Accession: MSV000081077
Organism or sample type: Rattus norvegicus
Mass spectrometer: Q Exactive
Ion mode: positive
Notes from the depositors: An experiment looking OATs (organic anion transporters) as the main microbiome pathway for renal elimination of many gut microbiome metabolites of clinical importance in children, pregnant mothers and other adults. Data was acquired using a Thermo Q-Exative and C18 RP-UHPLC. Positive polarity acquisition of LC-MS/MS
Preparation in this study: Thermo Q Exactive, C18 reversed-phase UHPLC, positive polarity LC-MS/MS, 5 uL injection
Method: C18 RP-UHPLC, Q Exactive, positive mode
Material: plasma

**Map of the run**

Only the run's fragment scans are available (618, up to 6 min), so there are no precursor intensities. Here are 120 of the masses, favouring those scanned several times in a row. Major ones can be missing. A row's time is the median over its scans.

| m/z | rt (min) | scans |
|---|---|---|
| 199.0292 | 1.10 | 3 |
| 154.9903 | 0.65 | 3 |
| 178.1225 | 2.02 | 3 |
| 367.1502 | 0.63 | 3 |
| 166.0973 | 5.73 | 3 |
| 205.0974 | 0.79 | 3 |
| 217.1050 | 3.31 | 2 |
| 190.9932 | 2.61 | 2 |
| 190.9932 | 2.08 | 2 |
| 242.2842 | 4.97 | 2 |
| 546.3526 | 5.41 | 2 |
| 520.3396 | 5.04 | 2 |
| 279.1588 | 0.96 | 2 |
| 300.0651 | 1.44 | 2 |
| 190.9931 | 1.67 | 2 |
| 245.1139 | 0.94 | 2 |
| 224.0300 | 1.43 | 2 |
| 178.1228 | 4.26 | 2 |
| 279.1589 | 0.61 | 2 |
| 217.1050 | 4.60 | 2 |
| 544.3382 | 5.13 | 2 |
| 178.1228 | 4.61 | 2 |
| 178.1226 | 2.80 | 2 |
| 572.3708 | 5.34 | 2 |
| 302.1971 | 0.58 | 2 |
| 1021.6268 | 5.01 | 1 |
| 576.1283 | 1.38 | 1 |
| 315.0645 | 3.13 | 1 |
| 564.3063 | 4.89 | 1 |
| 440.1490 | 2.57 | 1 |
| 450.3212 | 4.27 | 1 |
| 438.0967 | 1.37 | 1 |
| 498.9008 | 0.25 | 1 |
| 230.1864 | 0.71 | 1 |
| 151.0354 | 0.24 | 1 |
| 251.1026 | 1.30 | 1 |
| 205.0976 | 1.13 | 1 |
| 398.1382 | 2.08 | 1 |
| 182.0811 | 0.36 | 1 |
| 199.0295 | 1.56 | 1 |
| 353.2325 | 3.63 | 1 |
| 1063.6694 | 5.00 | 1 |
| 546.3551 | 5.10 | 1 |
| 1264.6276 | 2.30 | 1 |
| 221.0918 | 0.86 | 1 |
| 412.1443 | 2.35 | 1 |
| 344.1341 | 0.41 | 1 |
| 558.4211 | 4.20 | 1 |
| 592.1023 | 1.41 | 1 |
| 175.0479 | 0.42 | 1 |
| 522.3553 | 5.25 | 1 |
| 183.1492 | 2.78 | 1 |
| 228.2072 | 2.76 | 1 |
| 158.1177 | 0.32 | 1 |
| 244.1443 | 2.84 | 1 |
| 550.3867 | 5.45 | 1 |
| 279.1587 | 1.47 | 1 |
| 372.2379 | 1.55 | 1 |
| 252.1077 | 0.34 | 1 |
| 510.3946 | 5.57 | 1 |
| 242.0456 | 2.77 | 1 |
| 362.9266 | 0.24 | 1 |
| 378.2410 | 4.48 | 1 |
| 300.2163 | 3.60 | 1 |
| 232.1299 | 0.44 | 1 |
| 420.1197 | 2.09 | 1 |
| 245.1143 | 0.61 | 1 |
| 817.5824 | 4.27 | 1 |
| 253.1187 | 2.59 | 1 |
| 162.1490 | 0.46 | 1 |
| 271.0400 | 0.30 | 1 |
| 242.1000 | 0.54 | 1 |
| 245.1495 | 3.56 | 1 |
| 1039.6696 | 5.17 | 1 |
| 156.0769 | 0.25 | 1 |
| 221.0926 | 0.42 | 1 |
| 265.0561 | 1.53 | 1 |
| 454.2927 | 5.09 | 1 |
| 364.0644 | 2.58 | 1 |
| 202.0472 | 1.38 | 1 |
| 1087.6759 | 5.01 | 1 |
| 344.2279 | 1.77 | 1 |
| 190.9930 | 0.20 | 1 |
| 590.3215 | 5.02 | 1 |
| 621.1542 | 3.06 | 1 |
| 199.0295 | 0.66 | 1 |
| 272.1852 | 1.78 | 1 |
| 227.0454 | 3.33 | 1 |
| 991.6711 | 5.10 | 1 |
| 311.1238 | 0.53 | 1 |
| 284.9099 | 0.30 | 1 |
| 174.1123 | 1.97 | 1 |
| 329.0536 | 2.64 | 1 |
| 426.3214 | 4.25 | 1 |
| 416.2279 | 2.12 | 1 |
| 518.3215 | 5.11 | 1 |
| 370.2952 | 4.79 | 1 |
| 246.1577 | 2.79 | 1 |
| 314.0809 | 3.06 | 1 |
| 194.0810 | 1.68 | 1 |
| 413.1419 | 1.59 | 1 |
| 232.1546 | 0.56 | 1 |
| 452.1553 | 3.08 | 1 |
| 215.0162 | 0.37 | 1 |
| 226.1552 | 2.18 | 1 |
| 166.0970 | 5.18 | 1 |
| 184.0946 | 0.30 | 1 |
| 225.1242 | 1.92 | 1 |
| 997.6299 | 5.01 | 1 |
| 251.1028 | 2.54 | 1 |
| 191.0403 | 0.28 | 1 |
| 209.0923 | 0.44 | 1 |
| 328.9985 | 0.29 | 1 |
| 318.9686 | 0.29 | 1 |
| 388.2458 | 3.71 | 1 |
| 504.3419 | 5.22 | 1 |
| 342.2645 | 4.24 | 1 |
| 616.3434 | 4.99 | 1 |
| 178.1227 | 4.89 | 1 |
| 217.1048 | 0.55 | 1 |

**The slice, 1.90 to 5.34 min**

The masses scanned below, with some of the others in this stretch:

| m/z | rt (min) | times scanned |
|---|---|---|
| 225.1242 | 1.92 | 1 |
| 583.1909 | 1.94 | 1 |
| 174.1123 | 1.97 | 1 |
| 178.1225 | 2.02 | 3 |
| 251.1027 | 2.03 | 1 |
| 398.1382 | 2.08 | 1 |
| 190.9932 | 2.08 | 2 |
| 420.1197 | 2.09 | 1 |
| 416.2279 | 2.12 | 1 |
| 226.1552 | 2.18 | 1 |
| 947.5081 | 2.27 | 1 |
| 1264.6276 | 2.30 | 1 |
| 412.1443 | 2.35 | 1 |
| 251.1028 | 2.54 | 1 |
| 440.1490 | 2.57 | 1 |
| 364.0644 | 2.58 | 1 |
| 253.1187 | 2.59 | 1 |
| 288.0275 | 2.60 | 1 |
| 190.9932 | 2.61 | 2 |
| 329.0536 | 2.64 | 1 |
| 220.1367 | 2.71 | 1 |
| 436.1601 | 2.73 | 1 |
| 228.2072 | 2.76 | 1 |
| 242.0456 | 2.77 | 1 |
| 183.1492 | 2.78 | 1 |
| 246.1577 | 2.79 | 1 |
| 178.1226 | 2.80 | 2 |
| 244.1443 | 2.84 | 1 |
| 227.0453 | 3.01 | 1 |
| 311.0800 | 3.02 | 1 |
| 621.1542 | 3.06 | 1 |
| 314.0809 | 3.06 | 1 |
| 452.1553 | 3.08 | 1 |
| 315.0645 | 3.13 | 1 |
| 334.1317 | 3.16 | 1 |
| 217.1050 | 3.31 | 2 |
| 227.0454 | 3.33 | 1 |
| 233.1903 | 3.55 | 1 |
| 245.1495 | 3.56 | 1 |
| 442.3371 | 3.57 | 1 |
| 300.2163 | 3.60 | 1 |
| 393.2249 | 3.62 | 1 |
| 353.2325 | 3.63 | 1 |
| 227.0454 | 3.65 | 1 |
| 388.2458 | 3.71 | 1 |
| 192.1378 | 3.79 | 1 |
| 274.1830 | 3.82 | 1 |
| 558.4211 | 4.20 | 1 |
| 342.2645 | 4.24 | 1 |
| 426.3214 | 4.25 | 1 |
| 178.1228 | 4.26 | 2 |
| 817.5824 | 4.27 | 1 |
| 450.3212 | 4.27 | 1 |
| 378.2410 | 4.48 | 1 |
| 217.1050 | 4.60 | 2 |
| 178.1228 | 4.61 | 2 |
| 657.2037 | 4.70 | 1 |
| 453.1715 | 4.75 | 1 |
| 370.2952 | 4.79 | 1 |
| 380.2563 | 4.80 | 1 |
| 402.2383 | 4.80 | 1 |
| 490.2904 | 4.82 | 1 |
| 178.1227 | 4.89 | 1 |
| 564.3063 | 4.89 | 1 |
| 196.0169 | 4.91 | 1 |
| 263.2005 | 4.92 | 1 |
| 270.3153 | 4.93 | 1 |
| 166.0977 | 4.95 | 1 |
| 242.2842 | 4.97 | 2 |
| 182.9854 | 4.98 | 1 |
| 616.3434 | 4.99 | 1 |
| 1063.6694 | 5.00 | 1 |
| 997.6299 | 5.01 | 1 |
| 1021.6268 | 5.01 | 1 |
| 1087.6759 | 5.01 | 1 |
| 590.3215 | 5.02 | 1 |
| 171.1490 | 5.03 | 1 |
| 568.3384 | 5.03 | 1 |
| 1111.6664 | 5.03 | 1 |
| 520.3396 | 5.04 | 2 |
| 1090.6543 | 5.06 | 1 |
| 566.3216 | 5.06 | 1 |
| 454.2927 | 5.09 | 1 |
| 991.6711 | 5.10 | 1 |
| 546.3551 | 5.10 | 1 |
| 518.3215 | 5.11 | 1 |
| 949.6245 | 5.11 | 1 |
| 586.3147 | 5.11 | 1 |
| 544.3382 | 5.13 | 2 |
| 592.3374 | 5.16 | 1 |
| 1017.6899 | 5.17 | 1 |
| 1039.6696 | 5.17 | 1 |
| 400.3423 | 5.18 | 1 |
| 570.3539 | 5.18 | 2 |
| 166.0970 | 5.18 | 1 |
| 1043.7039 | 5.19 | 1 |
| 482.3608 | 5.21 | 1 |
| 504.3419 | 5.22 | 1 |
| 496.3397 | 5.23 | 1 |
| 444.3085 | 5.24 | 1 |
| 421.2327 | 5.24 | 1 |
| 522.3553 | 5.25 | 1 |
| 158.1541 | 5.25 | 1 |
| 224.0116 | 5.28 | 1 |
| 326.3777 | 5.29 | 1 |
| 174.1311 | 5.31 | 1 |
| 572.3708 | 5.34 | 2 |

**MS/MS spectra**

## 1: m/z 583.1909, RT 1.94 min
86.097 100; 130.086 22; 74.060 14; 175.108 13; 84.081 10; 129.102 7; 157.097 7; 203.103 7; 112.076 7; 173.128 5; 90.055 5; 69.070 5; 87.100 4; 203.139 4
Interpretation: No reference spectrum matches. No confident formula. By mass alone: 173.128 C8H17N2O2+, 157.097 C7H13N2O2+, 130.086 C6H12NO2+, 129.102 C6H13N2O+, 112.076 C6H10NO+, 90.055 C3H8NO2+, 86.097 C5H12N+, 84.081 C5H10N+, 74.060 C3H8NO+.

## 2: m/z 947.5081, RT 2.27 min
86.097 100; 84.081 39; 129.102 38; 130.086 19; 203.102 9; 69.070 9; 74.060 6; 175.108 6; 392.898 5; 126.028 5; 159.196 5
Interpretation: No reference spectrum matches. No confident formula. By mass alone: 130.086 C6H12NO2+, 129.102 C6H13N2O+, 86.097 C5H12N+, 84.081 C5H10N+, 74.060 C3H8NO+, 69.070 C5H9+.

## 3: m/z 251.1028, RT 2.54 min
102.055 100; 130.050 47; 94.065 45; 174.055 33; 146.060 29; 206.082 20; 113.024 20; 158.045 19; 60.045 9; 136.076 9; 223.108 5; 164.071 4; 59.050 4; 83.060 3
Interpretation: Tentatively methyl 4-(2-aminophenyl)-2-formamido-4-oxobutanoate, COC(=O)C(CC(=O)c1ccccc1N)NC=O or a related isomer (C12H14N2O4, [M+H]+). Class: Carboxylic acids and derivatives.
Fragment ions:
  m/z 60.045 C2H6NO+
  m/z 94.065 C6H8N+
  m/z 102.055 C4H8NO2+
  m/z 113.024 C5H5O3+
  m/z 130.050 C5H8NO3+
  m/z 136.076 C8H10NO+
  m/z 146.060 C9H8NO+
  m/z 158.045 C6H8NO4+ loss of C6H7N
  m/z 164.071 C9H10NO2+ loss of C3H5NO2
  m/z 174.055 C10H8NO2+ loss of C2H7NO2
  m/z 206.082 C11H12NO3+ loss of CH3NO
  m/z 223.108 C11H15N2O3+ loss of CO
Ranked candidates for C12H14N2O4 [M+H]+:
  methyl 4-(2-aminophenyl)-2-formamido-4-oxobutanoate, COC(=O)C(CC(=O)c1ccccc1N)NC=O: 0.34
  other: 0.66

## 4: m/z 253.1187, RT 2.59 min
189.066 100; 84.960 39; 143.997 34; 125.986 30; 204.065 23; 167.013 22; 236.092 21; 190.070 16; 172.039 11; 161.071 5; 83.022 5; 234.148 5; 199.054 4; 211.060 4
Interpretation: Best ion formula, uncertain: C12H17N2O4+.
Fragment ions:
  m/z 161.071 C9H9N2O+ loss of C3H8O3
  m/z 172.039 C10H6NO2+
  m/z 189.066 C10H9N2O2+
  m/z 204.065 C11H10NO3+
  m/z 236.092 C12H14NO4+ loss of NH3

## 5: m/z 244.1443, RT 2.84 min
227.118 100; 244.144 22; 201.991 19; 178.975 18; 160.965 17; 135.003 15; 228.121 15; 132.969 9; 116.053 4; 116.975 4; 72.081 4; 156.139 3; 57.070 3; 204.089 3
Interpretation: Best ion formula, uncertain: C14H18N3O+.
Fragment ions:
  m/z 227.118 C14H15N2O+ loss of NH3
  m/z 244.144 precursor

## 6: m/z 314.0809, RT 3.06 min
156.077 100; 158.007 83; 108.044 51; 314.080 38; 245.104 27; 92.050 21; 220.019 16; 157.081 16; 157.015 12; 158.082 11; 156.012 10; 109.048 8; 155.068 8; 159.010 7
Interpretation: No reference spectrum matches. No confident formula. By mass alone: 156.077 C6H10N3O2+, 108.044 C6H6NO+, 92.050 C6H6N+.

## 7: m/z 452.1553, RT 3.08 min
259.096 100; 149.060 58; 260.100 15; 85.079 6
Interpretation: Likely formula C21H22O10 ([M+NH4]+, ion C21H26NO10+).
Fragment ions:
  m/z 149.060 C9H9O2+
  m/z 259.096 C15H15O4+
Ranked candidates for C21H22O10 [M+NH4]+:
  O=C(CCc1ccccc1O)c1cc(O)ccc1OC1OC(C(=O)O)C(O)C(O)C1O: 0.12
  O=C(CCc1ccccc1O)c1cc(OC2OC(C(=O)O)C(O)C(O)C2O)ccc1O: 0.08
  other: 0.80

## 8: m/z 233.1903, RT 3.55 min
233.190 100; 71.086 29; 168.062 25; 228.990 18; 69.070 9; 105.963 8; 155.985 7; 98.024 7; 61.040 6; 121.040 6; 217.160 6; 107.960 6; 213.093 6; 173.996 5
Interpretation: Best ion formula, uncertain: C16H25O+.

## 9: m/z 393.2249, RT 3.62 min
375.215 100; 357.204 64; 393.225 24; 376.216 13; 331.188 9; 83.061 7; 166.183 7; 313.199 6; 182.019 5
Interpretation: Tentatively TXB2, CCCCCC(O)C=CC1OC(O)CC(O)C1CC=CCCCC(=O)O (C20H34O6, [M+Na]+). Class: Fatty Acyls.
Fragment ions:
  m/z 313.199 C15H30NaO5+ loss of C5H4O
  m/z 331.188 C18H28NaO4+ loss of C2H6O2
  m/z 375.215 C20H32NaO5+ loss of H2O
  m/z 393.225 precursor
Ranked candidates for C20H34O6 [M+Na]+:
  TXB2, CCCCCC(O)C=CC1OC(O)CC(O)C1CC=CCCCC(=O)O: 0.52
  6-keto-PGF1a, CCCCCC(O)C=CC1C(O)CC(O)C1CC(=O)CCCCC(=O)O: 0.08
  other: 0.40

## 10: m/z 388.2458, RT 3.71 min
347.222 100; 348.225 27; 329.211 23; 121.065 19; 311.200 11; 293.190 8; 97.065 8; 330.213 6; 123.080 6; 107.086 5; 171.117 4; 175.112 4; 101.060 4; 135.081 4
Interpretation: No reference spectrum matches. No confident formula. By mass alone: 123.080 C8H11O+, 121.065 C8H9O+, 97.065 C6H9O+.

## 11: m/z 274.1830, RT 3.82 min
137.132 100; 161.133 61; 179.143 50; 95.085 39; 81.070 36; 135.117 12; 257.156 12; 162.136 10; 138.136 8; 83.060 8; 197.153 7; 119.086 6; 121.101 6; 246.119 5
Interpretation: Best ion formula, uncertain: C14H28NO2S+.
Fragment ions:
  m/z 81.070 C6H9+
  m/z 95.085 C7H11+
  m/z 119.086 C9H11+
  m/z 121.101 C9H13+
  m/z 135.117 C10H15+
  m/z 137.132 C10H17+
  m/z 161.133 C12H17+
  m/z 179.143 C12H19O+
  m/z 197.153 C12H21O2+ loss of C2H7NS
  m/z 257.156 C14H25O2S+ loss of NH3

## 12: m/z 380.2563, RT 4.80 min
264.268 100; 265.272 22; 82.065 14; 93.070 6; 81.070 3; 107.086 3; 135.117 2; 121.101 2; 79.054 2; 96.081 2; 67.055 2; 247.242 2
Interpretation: Probably SPBP 18:1;O2, C18H38NO5P, as [M+H]+.

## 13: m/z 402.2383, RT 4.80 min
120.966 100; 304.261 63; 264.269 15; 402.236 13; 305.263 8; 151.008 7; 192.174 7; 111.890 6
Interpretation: Comes out with scan 12, and the two masses fit one molecule, C18H38NO5P, as [M+H]+ there and [M+Na]+ here. That would make the ion C18H38NNaO5P+.

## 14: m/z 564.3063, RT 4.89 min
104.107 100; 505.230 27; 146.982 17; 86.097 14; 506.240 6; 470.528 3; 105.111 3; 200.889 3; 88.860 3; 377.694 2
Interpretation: Tentatively the lipid LPC 20:5 (C28H48NO7P, [M+Na]+).
Fragment ions:
  m/z 86.097 C5H12N+
  m/z 104.107 C5H14NO+
  m/z 146.982 C2H5NaO4P+

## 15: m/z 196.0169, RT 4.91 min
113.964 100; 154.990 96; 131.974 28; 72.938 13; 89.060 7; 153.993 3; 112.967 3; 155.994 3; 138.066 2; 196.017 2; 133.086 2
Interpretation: Reads as inorganic or metal-containing ion.

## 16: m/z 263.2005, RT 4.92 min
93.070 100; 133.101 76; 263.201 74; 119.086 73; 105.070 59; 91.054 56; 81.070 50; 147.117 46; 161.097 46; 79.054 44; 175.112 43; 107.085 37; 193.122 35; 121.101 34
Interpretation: Tentatively the lipid FA 17:3;O (C17H28O3, [M+H-H2O]+).
Fragment ions:
  m/z 79.054 C6H7+
  m/z 81.070 C6H9+
  m/z 91.054 C7H7+
  m/z 93.070 C7H9+
  m/z 105.070 C8H9+
  m/z 107.085 C8H11+
  m/z 119.086 C9H11+
  m/z 121.101 C9H13+
  m/z 133.101 C10H13+
  m/z 147.117 C11H15+
  m/z 161.097 C11H13O+
  m/z 175.112 C12H15O+ loss of C5H12O
  m/z 193.122 C12H17O2+ loss of C5H10
  m/z 263.201 precursor

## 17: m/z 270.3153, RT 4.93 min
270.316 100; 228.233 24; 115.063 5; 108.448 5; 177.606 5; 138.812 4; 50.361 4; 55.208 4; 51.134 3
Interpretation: Best ion formula, uncertain: C18H40N+. This scan alone may not settle the call.

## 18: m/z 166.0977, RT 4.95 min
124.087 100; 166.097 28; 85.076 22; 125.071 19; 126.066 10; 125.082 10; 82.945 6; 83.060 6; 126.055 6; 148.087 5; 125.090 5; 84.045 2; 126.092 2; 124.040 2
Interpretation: Likely formula C8H11N3O ([M+H]+, ion C8H12N3O+).
Fragment ions:
  m/z 83.060 C4H7N2+ loss of C4H5NO
  m/z 85.076 C4H9N2+ loss of C4H3NO
  m/z 124.087 C6H10N3+ loss of C2H2O
  m/z 125.071 C6H9N2O+ loss of C2H3N
  m/z 126.066 C5H8N3O+ loss of C3H4
  m/z 148.087 C8H10N3+ loss of H2O
  m/z 166.097 precursor
Ranked candidates for C8H11N3O [M+H]+:
  N-(2,5-dimethylpyrimidin-4-yl)acetamide, CC(=O)Nc1nc(C)ncc1C (in silico): 0.09
  CC(=O)Nc1cnc(C)nc1C (in silico): 0.04
  CC(=O)Nc1nc(C)cnc1C (in silico): 0.04
  other: 0.83

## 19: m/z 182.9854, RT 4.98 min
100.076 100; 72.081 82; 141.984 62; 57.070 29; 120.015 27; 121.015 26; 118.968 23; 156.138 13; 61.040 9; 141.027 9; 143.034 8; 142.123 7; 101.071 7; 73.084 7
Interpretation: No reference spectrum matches. No confident formula.

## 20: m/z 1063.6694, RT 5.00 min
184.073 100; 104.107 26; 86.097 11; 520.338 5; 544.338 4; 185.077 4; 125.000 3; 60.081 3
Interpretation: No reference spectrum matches. No confident formula. By mass alone: 104.107 C5H14NO+, 86.097 C5H12N+.

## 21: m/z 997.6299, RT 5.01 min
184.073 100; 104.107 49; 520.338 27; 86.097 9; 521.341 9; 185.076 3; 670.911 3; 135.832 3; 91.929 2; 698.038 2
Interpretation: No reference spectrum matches. No confident formula. By mass alone: 104.107 C5H14NO+, 86.097 C5H12N+.

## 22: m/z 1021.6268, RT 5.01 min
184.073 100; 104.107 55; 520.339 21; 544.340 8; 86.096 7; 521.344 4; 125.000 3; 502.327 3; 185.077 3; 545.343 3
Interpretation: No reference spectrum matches. No confident formula. By mass alone: 104.107 C5H14NO+, 86.096 C5H12N+.

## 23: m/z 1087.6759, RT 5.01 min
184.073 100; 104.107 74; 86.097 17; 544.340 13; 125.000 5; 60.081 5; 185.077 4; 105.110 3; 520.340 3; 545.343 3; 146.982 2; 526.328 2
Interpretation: Best ion formula, uncertain: C56H101N2O14P2+.
Fragment ions:
  m/z 60.081 C3H10N+
  m/z 86.097 C5H12N+
  m/z 104.107 C5H14NO+
  m/z 125.000 C2H6O4P+
  m/z 184.073 C5H15NO4P+

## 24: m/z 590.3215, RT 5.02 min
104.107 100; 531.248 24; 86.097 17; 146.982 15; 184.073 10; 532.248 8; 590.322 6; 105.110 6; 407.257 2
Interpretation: Tentatively the lipid LPC 22:6 (C30H50NO7P, [M+Na]+).
Fragment ions:
  m/z 86.097 C5H12N+
  m/z 104.107 C5H14NO+
  m/z 146.982 C2H5NaO4P+
  m/z 531.248 C27H41NaO7P+ loss of C3H9N
  m/z 590.322 precursor

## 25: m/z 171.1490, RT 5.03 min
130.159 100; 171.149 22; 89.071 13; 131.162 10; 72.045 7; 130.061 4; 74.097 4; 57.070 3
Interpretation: Best ion formula, uncertain: C9H19N2O+. The call may need more than this one scan. Some main peaks are unassigned, so the spectrum may be mixed.

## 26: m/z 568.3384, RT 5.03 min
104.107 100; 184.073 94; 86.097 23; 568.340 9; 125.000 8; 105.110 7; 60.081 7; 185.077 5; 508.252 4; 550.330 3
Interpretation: Comes out with scan 24, and together they fit one molecule, C30H50NO7P, as [M+Na]+ there and [M+H]+ here. [M+H]+ of LPC 22:6, C30H50NO7P (rule-based lipid annotation). Double-bond position and branching are not determined.
Fragment ions:
  m/z 60.081 C3H10N+
  m/z 86.097 C5H12N+
  m/z 104.107 C5H14NO+
  m/z 125.000 C2H6O4P+
  m/z 184.073 C5H15NO4P+
  m/z 568.340 precursor

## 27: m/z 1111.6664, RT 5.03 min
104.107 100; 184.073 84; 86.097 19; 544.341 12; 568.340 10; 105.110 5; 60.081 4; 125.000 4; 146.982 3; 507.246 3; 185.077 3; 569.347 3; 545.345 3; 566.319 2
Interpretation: Best ion formula, uncertain: C56H100N2NaO14P2+. The selected precursor is its M+2 isotope peak.

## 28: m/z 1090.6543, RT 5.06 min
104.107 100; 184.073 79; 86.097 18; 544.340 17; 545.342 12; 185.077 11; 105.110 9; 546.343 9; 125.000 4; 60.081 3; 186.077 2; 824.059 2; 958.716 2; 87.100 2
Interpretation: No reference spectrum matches. No confident formula. By mass alone: 104.107 C5H14NO+, 86.097 C5H12N+.

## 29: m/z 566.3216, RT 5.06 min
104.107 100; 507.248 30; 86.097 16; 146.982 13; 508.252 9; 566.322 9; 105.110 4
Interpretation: Tentatively the lipid LPC 20:4 (C28H50NO7P, [M+Na]+).
Fragment ions:
  m/z 86.097 C5H12N+
  m/z 104.107 C5H14NO+
  m/z 146.982 C2H5NaO4P+
  m/z 507.248 C25H41NaO7P+ loss of C3H9N
  m/z 566.322 precursor

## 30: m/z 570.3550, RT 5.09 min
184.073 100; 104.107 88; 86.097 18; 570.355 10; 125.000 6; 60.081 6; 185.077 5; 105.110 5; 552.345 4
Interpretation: Lipid: LPC 22:5 (C30H52NO7P, [M+H]+).
Fragment ions:
  m/z 60.081 C3H10N+
  m/z 86.097 C5H12N+
  m/z 104.107 C5H14NO+
  m/z 125.000 C2H6O4P+
  m/z 184.073 C5H15NO4P+
  m/z 570.355 precursor

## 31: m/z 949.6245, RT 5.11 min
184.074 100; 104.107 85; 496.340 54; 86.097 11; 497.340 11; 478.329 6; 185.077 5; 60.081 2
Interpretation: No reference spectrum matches. No confident formula. By mass alone: 104.107 C5H14NO+, 86.097 C5H12N+.

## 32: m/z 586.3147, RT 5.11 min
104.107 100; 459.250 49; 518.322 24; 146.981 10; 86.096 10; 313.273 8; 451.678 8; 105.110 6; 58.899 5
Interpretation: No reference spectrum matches. No confident formula. By mass alone: 104.107 C5H14NO+, 86.096 C5H12N+.

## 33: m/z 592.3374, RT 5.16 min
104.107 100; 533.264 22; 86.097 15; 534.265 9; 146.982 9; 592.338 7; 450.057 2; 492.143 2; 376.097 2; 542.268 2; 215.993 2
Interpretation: Appears at about the same time as scan 30, and the two masses fit one molecule, C30H52NO7P, as [M+H]+ there and [M+Na]+ here. Tentatively the lipid LPC 22:5 (C30H52NO7P, [M+Na]+).
Fragment ions:
  m/z 86.097 C5H12N+
  m/z 104.107 C5H14NO+
  m/z 146.982 C2H5NaO4P+
  m/z 533.264 C27H43NaO7P+ loss of C3H9N
  m/z 592.338 precursor

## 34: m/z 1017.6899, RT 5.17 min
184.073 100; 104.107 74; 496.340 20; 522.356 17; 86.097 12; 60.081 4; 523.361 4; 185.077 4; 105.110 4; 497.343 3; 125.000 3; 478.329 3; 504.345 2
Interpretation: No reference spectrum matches. No confident formula. By mass alone: 104.107 C5H14NO+, 86.097 C5H12N+.

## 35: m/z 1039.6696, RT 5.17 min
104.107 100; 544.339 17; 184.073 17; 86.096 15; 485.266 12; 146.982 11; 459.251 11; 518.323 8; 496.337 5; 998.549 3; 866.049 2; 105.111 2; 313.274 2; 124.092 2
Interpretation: Best ion formula, uncertain: C52H101N2O14P2+. This scan alone may not settle the call.
Fragment ions:
  m/z 86.096 C5H12N+
  m/z 104.107 C5H14NO+
  m/z 184.073 C5H15NO4P+

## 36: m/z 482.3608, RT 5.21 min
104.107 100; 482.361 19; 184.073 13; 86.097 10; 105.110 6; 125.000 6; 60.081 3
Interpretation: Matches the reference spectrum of LPC O-16:0: C24H52NO6P, ion [M+H]+. Belongs to ether lysophosphatidylcholine.
Fragment ions:
  m/z 60.081 C3H10N+
  m/z 86.097 C5H12N+
  m/z 104.107 C5H14NO+
  m/z 125.000 C2H6O4P+
  m/z 184.073 C5H15NO4P+
  m/z 482.361 precursor

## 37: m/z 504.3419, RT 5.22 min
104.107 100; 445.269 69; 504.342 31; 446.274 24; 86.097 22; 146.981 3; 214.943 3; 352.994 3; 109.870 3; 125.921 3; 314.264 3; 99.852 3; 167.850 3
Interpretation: Comes out with scan 36, and the two masses fit one molecule, C24H52NO6P, as [M+H]+ there and [M+Na]+ here. Tentatively the lipid LPC O-16:0 (C24H52NO6P, [M+Na]+).
Fragment ions:
  m/z 86.097 C5H12N+
  m/z 104.107 C5H14NO+
  m/z 445.269 C21H43NaO6P+ loss of C3H9N
  m/z 504.342 precursor

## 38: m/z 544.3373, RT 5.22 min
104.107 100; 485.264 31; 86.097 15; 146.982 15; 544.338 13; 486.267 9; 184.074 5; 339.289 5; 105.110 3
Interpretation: Comes out with scan 29, and the two masses fit one molecule, C28H50NO7P, as [M+Na]+ there and [M+H]+ here. Without that clue: LPC 18:1, C26H52NO7P, [M+Na]+ (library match). Class: lysophosphatidylcholine.
Fragment ions:
  m/z 86.097 C5H12N+
  m/z 104.107 C5H14NO+
  m/z 146.982 C2H5NaO4P+
  m/z 339.289 C21H39O3+
  m/z 485.264 C23H43NaO7P+ loss of C3H9N
  m/z 544.338 precursor

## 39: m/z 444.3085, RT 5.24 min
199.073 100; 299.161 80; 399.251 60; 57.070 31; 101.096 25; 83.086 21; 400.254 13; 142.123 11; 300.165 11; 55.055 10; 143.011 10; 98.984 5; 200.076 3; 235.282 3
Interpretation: Likely formula C20H43O7P ([M+NH4]+, ion C20H47NO7P+). Class: Organic phosphoric acids and derivatives.
Fragment ions:
  m/z 55.055 C4H7+
  m/z 57.070 C4H9+
  m/z 83.086 C6H11+
  m/z 98.984 H4O4P+
  m/z 101.096 C6H13O+
  m/z 143.011 C2H8O5P+
  m/z 199.073 C6H16O5P+
  m/z 299.161 C12H28O6P+
  m/z 399.251 C18H40O7P+ loss of C2H7N

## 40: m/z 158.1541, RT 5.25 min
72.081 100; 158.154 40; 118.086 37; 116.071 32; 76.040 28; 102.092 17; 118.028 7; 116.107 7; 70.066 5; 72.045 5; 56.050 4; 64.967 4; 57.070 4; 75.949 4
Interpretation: Likely formula C9H19NO ([M+H]+, ion C9H20NO+).
Fragment ions:
  m/z 56.050 C3H6N+
  m/z 70.066 C4H8N+ loss of C5H12O
  m/z 72.045 C3H6NO+ loss of C6H14
  m/z 72.081 C4H10N+ loss of C5H10O
  m/z 102.092 C5H12NO+ loss of C4H8
  m/z 116.107 C6H14NO+ loss of C3H6
  m/z 158.154 precursor

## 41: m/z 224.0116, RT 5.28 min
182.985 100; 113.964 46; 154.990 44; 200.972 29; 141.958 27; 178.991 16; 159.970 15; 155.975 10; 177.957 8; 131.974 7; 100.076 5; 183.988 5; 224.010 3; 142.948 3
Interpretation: Reads as inorganic or metal-containing ion.

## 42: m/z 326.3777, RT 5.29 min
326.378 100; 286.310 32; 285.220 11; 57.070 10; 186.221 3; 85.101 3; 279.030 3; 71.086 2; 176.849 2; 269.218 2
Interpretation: Best ion formula, uncertain: C22H48N+. The call may need more than this one scan.

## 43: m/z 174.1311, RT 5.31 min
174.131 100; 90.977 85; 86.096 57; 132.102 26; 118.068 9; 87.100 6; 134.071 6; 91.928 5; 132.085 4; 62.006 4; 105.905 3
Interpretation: Best ion formula, uncertain: C9H20NS+.

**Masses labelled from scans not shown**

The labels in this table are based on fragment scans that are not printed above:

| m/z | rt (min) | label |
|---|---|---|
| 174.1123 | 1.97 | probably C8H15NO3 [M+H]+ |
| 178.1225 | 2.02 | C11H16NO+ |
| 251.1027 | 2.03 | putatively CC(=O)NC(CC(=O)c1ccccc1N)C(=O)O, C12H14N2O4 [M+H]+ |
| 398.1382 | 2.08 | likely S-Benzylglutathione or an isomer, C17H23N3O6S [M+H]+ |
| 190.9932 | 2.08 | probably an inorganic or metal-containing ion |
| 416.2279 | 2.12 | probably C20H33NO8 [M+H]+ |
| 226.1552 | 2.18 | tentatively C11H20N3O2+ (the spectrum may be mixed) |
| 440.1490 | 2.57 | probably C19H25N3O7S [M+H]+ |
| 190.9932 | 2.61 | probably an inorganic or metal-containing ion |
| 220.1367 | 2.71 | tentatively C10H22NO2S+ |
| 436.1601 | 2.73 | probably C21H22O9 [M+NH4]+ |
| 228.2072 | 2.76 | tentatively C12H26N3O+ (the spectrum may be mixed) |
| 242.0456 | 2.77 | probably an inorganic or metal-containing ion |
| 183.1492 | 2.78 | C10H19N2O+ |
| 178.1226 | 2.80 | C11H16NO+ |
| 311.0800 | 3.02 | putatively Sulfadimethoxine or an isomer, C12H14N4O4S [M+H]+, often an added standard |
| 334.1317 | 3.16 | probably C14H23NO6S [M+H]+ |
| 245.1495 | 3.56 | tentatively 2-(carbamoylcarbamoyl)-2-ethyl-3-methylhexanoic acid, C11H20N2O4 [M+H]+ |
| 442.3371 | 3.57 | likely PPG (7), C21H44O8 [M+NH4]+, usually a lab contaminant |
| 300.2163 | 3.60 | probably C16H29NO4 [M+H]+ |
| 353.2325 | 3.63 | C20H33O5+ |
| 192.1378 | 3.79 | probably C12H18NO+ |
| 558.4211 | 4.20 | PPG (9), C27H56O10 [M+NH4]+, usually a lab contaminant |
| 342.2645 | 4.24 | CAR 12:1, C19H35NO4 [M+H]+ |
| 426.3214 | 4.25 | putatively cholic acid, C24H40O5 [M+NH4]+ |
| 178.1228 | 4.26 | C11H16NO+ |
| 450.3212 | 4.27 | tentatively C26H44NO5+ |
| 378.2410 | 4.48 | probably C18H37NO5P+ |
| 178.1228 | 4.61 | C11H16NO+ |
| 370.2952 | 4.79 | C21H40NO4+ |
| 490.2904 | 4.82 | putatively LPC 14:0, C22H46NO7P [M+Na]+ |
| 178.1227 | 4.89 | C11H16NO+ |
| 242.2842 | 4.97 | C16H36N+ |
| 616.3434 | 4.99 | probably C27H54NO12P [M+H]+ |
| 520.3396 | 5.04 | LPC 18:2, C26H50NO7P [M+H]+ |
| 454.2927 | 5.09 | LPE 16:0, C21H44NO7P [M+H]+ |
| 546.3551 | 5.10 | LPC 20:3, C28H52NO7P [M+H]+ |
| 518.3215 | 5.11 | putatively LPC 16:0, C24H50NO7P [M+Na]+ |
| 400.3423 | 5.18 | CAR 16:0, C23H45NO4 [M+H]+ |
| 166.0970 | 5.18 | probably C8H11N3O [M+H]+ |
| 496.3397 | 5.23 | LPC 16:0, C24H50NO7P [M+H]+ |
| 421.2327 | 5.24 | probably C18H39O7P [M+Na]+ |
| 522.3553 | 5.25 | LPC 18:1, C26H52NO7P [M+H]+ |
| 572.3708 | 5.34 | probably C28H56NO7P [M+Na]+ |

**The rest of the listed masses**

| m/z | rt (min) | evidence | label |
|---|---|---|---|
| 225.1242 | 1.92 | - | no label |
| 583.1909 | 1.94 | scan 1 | no label |
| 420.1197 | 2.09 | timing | probably [M+Na]+ of the molecule that gives 398.1382 (likely S-Benzylglutathione or an isomer) |
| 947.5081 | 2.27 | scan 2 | no label |
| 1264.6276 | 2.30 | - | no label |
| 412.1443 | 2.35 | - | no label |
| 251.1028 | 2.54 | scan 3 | tentatively methyl 4-(2-aminophenyl)-2-formamido-4-oxobutanoate or an isomer, C12H14N2O4 [M+H]+ |
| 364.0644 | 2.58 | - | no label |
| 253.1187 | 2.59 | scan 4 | tentatively C12H17N2O4+ |
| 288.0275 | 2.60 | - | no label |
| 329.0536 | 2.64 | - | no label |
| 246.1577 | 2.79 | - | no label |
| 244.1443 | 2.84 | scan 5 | tentatively C14H18N3O+ |
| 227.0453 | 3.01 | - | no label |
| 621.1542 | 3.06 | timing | probably [2M+H]+ of the molecule that gives 311.0800 (putatively Sulfadimethoxine or an isomer), often an added standard |
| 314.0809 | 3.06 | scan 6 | no label |
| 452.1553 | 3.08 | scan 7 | probably C21H22O10 [M+NH4]+ |
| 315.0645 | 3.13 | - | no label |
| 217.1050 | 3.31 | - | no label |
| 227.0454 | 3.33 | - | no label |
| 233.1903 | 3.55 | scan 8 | tentatively C16H25O+ |
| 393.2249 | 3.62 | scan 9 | tentatively TXB2, C20H34O6 [M+Na]+ |
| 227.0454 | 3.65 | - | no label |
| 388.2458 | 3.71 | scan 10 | no label |
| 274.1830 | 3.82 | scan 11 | tentatively C14H28NO2S+ |
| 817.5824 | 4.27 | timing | probably [2M+H]+ of the molecule that gives 426.3214 (putatively cholic acid) |
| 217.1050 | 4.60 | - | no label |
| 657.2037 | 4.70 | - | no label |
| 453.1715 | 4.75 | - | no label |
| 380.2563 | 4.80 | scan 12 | likely SPBP 18:1;O2, C18H38NO5P [M+H]+ |
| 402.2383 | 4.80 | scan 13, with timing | probably [M+Na]+ of the molecule that gives 380.2563 (likely SPBP 18:1;O2) |
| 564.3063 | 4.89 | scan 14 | tentatively LPC 20:5, C28H48NO7P [M+Na]+ |
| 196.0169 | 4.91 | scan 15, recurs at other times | probably an inorganic or metal-containing ion (perhaps background, or a peak's tail) |
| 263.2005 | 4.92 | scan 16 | tentatively FA 17:3;O, C17H28O3 [M+H-H2O]+ |
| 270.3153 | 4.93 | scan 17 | tentatively C18H40N+ |
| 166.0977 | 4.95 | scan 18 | probably C8H11N3O [M+H]+ |
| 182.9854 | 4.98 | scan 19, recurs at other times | no label (perhaps background, or a peak's tail) |
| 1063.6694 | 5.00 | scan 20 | no label |
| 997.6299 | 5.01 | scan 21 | no label |
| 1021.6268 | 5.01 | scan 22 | no label |
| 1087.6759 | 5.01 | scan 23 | tentatively C56H101N2O14P2+ |
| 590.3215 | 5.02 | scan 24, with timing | probably [M+Na]+ of the molecule that gives 568.3384 (LPC 22:6) |
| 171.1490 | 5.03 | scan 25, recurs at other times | tentatively C9H19N2O+ (the spectrum may be mixed) (perhaps background, or a peak's tail) |
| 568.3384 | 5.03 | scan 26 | LPC 22:6, C30H50NO7P [M+H]+ |
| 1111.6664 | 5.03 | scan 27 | perhaps an isotope peak of C56H100N2NaO14P2+ |
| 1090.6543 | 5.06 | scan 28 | no label |
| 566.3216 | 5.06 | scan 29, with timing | tentatively LPC 20:4, C28H50NO7P [M+Na]+, though it may just be [M+2Na-H]+ of the molecule that gives 544.3382 (putatively LPC 18:1) |
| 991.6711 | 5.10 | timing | probably [2M+H]+ of the molecule that gives 518.3215 (putatively LPC 16:0) |
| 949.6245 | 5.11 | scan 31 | no label |
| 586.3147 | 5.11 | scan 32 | no label |
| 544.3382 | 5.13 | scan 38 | putatively LPC 18:1, C26H52NO7P [M+Na]+ |
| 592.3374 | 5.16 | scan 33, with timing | probably [M+Na]+ of the molecule that gives 570.3539 (LPC 22:5) |
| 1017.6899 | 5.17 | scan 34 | no label |
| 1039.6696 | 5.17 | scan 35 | tentatively C52H101N2O14P2+ |
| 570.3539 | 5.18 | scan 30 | LPC 22:5, C30H52NO7P [M+H]+ |
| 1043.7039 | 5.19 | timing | probably [2M+H]+ of the molecule that gives 544.3382 (putatively LPC 18:1) |
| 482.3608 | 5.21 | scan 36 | putatively LPC O-16:0, C24H52NO6P [M+H]+ |
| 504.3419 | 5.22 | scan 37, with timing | probably [M+Na]+ of the molecule that gives 482.3608 (putatively LPC O-16:0) |
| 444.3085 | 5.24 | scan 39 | probably C20H43O7P [M+NH4]+ |
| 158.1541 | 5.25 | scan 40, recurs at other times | probably C9H19NO [M+H]+ (perhaps background, or a peak's tail) |
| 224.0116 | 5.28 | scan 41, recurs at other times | probably an inorganic or metal-containing ion (perhaps background, or a peak's tail) |
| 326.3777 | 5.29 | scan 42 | tentatively C22H48N+ |
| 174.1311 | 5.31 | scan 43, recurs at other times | tentatively C9H20NS+ (perhaps background, or a peak's tail) |

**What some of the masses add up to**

- At 2.08 min, 2 masses probably come from one molecule, likely S-Benzylglutathione or an isomer (C17H23N3O6S): 398.1382 [M+H]+ and 420.1197 [M+Na]+.
- At 3.02 min, 2 masses probably come from one molecule, putatively Sulfadimethoxine or an isomer (C12H14N4O4S), often an added standard: 311.0800 [M+H]+ and 621.1542 [2M+H]+.
- At 4.25 min, 2 masses probably come from one molecule, putatively cholic acid (C24H40O5): 426.3214 [M+NH4]+ and 817.5824 [2M+H]+.
- At 4.80 min, 2 masses probably come from one molecule, likely SPBP 18:1;O2 (C18H38NO5P): 380.2563 [M+H]+ and 402.2383 [M+Na]+.
- At 5.03 min, 2 masses probably come from one molecule, LPC 22:6 (C30H50NO7P): 568.3384 [M+H]+ and 590.3215 [M+Na]+.
- At 5.11 min, 2 masses probably come from one molecule, putatively LPC 16:0 (C24H50NO7P): 518.3215 [M+Na]+ and 991.6711 [2M+H]+.
- At 5.13 min, 2 masses probably come from one molecule, putatively LPC 18:1 (C26H52NO7P): 544.3382 [M+Na]+ and 1043.7039 [2M+H]+.
- At 5.18 min, 2 masses probably come from one molecule, LPC 22:5 (C30H52NO7P): 570.3539 [M+H]+ and 592.3374 [M+Na]+.
- At 5.21 min, 2 masses probably come from one molecule, putatively LPC O-16:0 (C24H52NO6P): 482.3608 [M+H]+ and 504.3419 [M+Na]+.